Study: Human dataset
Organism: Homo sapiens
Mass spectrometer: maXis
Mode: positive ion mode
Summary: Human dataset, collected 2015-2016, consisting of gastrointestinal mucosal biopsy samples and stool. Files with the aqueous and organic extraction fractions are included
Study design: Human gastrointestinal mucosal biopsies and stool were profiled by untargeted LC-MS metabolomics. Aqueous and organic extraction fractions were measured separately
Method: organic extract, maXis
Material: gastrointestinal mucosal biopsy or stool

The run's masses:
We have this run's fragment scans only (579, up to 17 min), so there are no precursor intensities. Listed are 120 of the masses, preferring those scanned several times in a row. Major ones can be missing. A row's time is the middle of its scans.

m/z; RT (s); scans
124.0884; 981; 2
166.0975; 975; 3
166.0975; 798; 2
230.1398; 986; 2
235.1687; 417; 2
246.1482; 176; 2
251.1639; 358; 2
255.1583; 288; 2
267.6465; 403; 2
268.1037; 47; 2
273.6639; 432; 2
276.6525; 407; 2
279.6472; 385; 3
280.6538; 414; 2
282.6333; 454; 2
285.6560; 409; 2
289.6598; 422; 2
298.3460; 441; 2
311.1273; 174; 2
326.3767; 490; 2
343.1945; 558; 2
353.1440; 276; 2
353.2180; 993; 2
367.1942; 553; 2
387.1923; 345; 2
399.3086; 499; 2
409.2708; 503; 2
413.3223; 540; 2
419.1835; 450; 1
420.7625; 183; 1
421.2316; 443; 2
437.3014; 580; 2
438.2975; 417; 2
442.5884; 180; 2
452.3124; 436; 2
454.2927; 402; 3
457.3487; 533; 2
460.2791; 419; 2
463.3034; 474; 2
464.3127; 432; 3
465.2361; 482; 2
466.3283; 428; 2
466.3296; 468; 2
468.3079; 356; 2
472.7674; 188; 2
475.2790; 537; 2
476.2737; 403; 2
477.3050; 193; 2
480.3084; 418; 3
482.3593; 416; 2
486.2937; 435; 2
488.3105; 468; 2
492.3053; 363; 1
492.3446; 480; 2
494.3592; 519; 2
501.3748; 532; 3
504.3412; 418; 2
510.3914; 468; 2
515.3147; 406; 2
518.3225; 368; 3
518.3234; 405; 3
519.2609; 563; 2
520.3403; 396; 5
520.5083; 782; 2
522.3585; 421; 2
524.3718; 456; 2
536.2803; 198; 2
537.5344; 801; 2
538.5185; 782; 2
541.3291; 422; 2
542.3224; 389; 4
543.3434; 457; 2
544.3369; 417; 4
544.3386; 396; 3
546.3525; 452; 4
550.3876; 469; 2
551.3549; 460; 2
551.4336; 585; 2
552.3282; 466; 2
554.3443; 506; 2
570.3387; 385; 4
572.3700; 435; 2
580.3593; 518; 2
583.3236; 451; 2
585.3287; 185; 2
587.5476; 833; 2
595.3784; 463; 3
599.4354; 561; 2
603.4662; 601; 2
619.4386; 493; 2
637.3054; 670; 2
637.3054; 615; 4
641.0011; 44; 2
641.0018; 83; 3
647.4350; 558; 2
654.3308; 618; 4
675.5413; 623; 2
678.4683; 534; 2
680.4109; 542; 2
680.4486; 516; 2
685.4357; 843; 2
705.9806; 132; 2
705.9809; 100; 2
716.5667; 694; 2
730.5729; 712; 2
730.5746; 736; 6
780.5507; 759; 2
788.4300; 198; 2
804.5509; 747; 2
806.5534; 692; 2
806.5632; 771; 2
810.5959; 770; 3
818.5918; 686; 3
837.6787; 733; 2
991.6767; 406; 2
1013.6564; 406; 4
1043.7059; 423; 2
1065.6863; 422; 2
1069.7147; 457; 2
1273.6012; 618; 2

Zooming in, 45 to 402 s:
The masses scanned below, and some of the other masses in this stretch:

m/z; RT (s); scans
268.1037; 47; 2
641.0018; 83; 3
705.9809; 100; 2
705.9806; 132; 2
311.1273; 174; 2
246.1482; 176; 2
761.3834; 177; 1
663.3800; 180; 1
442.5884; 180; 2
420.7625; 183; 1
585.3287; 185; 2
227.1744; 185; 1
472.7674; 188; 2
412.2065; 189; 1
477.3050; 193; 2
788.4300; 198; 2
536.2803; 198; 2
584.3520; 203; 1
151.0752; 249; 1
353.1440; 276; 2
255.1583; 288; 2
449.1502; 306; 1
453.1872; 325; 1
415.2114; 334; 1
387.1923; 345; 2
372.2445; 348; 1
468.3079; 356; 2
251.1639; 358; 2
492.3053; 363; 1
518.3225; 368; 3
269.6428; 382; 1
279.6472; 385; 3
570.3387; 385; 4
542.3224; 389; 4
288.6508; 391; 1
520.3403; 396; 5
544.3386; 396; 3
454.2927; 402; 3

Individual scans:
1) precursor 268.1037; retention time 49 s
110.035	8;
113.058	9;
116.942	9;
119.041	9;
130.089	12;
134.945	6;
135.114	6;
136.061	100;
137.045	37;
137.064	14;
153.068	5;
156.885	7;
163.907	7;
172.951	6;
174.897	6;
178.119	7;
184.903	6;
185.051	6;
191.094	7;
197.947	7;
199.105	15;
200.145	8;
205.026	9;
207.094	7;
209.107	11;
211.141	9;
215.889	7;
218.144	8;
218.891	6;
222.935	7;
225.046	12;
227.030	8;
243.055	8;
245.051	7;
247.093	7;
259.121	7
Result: Composition C10H14N5O4+; not identified further. Estimated probability 0.96.
Ranked candidates for C10H13N5O4 [M+H]+: 0.12 Adenosine, Nc1ncnc2c1ncn2C1OC(CO)C(O)C1O; 0.05 2-(hydroxymethyl)-5-(2-imino-1H-purin-9-yl)oxolane-3,4-diol, N=c1nc2c(c[nH]1)ncn2C1OC(CO)C(O)C1O; 0.83 other
Peaks: 137.045: C5H5N4O+; 136.061: C5H6N5+; 110.035: C4H4N3O+

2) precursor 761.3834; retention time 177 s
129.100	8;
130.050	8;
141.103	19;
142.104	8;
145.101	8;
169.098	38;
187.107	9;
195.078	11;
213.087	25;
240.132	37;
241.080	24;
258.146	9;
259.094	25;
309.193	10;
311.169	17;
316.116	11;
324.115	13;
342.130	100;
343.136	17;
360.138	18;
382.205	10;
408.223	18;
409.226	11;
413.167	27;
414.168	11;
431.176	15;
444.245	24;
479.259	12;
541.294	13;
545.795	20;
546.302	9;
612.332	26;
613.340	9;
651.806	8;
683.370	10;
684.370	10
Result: Small ions: 145.101 C11H13+, 130.050 C5H8NO3+. No formula scored well. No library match.

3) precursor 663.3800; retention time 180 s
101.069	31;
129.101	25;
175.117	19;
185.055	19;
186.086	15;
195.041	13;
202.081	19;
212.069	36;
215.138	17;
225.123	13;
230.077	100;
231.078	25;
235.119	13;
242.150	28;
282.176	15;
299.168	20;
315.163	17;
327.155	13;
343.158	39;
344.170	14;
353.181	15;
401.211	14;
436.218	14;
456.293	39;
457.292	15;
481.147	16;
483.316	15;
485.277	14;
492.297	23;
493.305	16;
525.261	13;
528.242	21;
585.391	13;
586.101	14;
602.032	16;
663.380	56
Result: Mass differences fit C6H12O6 to 483.316. Small ions: 101.069 C4H9N2O+. No formula scored well. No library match.

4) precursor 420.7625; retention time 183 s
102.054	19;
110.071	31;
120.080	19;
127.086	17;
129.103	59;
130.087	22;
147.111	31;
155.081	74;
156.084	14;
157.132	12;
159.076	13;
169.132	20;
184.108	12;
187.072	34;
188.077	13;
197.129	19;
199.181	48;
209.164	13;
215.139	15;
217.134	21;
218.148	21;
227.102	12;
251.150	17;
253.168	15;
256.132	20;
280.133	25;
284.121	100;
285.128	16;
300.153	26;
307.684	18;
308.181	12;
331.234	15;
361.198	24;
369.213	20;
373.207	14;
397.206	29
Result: Small ions: 147.111 C6H15N2O2+, 129.103 C6H13N2O+, 120.080 C8H10N+, 102.054 C4H8NO2+. No formula scored well. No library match.

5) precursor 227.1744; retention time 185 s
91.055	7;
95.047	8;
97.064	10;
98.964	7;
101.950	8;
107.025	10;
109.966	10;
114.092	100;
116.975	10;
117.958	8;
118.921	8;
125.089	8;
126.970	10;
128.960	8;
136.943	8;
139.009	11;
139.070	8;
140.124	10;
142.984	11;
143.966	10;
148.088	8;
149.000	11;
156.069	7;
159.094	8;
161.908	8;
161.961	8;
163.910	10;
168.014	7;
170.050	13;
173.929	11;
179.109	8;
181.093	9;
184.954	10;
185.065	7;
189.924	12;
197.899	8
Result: Tentative composition C12H23N2O2+. Estimated probability 0.55.
Peaks: 114.092: C6H12NO+; 97.064: C6H9O+; 91.055: C7H7+

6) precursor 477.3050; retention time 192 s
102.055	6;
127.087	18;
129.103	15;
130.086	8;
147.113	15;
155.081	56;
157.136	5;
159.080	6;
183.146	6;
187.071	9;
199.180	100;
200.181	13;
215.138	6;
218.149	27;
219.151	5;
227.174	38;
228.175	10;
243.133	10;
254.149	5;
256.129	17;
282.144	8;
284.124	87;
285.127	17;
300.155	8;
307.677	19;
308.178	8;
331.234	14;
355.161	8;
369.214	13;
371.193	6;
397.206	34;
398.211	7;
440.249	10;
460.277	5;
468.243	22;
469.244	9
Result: Small ions: 127.087 C6H11N2O+, 102.055 C4H8NO2+. Ranked ion formulas (unconfirmed): C25H41N4O5+ 0.23. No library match.

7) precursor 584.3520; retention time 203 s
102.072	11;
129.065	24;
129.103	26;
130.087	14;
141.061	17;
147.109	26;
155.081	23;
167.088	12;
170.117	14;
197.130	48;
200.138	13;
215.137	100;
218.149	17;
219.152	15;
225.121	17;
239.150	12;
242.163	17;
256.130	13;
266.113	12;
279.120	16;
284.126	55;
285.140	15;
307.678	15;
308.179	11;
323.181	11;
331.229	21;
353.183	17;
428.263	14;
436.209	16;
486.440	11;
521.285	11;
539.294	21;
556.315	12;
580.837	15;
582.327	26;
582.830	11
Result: Mass differences fit C2H7N to 539.294. Small ions: 129.103 C6H13N2O+. No formula scored well. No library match.

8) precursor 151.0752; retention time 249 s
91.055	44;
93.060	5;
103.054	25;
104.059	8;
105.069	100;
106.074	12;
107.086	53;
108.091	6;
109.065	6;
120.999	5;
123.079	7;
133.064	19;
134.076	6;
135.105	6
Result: Likely formula C9H10O2 ([M+H]+, ion C9H11O2+). Estimated probability 0.85.
Ranked candidates for C9H10O2 [M+H]+: 0.05 4-oxatricyclo[5.2.1.02,6]dec-1(9)-en-3-one, O=C1OCC2C3CC=C(C3)C12; 0.03 3,5-dimethylbenzoic acid, Cc1cc(C)cc(C(=O)O)c1; 0.03 3,4-Dimethylbenzoic acid, Cc1ccc(C(=O)O)cc1C; 0.89 other
Peaks: 133.064: C9H9O+ (loss of H2O); 123.079: C8H11O+ (loss of CO); 109.065: C7H9O+ (loss of C2H2O); 107.086: C8H11+ (loss of CO2); 105.069: C8H9+ (loss of CH2O2); 103.054: C8H7+ (loss of CH4O2); 91.055: C7H7+ (loss of C2H4O2)

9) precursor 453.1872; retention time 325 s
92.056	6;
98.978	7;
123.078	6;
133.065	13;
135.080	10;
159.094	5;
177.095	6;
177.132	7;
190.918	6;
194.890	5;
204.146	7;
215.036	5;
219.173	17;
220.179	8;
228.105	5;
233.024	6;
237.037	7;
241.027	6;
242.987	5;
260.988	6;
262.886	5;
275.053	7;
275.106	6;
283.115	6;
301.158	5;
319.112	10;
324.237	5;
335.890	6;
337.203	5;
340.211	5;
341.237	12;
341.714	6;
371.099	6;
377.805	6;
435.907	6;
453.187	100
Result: Tentative composition C24H30NaO7+.

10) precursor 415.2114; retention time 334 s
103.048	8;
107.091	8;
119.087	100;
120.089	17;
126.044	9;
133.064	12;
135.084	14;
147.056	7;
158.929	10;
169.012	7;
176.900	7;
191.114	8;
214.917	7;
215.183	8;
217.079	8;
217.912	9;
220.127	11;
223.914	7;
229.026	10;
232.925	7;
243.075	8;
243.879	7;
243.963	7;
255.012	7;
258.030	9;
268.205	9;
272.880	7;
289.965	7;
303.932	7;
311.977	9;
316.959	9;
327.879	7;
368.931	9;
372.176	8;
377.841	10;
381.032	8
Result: Likely formula C24H30O6 ([M+H]+, ion C24H31O6+).

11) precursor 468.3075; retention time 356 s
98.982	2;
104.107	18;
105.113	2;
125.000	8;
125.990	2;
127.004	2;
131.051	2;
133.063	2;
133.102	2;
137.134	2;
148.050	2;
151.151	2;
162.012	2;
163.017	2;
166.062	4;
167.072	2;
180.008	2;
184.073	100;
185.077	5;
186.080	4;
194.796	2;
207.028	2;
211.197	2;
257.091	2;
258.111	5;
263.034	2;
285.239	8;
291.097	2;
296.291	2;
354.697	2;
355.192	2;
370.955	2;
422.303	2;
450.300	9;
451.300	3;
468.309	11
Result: [M+H]+ of LPC 14:0, C22H46NO7P (rule-based lipid annotation).
Peaks: 468.309: C22H47NO7P+ (precursor); 450.300: C22H45NO6P+ (loss of H2O); 285.239: C17H33O3+; 258.111: C8H21NO6P+; 125.000: C2H6O4P+; 104.107: C5H14NO+

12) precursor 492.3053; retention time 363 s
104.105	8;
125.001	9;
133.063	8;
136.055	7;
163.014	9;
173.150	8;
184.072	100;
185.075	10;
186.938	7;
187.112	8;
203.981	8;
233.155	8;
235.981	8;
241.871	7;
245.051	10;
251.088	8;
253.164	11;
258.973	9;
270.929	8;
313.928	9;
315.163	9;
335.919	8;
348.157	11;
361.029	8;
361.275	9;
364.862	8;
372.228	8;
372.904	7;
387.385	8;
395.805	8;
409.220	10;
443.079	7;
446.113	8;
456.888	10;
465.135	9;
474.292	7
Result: A weak lead: LPC 16:2, C24H46NO7P, [M+H]+. Estimated probability 0.58.
Peaks: 372.228: C19H35NO4P+; 361.275: C23H37O3+; 348.157: C15H27NO6P+; 233.155: C15H21O2+; 187.112: C13H15O+; 163.014: C5H8O4P+; 125.001: C2H6O4P+

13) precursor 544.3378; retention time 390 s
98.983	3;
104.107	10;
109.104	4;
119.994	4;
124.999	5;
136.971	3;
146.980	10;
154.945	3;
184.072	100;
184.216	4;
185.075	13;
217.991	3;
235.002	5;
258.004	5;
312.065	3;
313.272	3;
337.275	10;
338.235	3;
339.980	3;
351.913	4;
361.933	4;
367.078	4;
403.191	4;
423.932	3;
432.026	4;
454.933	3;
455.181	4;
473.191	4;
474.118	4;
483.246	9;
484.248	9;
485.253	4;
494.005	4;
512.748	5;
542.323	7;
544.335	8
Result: Likely formula C28H50NO7P ([M+H]+, ion C28H51NO7P+). Estimated probability 0.90.
Peaks: 544.335: C28H51NO7P+ (precursor); 337.275: C21H37O3+; 124.999: C2H6O4P+; 104.107: C5H14NO+

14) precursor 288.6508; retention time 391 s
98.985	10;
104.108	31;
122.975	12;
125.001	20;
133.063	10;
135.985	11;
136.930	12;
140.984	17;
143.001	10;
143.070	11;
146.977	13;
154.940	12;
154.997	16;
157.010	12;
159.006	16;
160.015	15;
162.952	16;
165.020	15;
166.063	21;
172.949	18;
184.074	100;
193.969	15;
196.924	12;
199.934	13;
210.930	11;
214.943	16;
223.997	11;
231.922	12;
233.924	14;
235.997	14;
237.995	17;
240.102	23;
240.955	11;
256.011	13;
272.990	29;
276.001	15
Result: No formula scored well. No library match.

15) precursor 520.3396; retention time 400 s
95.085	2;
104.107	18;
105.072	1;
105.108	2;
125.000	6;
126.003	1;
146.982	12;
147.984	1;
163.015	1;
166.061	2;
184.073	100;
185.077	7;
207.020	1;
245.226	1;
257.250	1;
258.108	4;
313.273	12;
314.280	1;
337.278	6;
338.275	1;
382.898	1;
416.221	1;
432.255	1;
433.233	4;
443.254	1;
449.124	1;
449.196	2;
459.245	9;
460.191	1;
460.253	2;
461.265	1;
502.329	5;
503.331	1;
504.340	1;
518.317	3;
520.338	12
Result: Likely formula C26H50NO7P ([M+H]+, ion C26H51NO7P+). Estimated probability 0.98.
Peaks: 520.338: C26H51NO7P+ (precursor); 502.329: C26H49NO6P+ (loss of H2O); 313.273: C19H37O3+; 125.000: C2H6O4P+; 104.107: C5H14NO+

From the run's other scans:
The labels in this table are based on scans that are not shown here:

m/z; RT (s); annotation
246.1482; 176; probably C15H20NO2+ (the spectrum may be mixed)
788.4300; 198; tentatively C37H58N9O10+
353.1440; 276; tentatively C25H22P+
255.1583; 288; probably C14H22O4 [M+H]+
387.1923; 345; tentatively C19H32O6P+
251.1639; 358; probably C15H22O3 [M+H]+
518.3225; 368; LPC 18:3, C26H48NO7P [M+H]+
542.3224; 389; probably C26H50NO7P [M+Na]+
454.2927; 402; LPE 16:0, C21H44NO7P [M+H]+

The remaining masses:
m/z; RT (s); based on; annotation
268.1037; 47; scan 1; C10H14N5O4+
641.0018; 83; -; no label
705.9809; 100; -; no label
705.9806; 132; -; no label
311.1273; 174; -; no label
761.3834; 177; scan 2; no label
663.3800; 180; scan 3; no label
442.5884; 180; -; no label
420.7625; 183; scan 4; no label
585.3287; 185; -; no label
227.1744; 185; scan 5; tentatively C12H23N2O2+
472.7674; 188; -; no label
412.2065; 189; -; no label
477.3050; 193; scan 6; no label
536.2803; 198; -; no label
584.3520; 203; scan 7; no label
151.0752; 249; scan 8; probably C9H10O2 [M+H]+
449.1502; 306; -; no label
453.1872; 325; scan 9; tentatively C24H30NaO7+
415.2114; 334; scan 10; probably C24H30O6 [M+H]+
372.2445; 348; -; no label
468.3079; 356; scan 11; LPC 14:0, C22H46NO7P [M+H]+
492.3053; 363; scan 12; tentatively LPC 16:2, C24H46NO7P [M+H]+
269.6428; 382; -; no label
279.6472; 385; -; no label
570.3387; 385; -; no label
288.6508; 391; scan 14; no label
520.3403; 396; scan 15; probably C26H50NO7P [M+H]+
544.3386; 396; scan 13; probably C28H50NO7P [M+H]+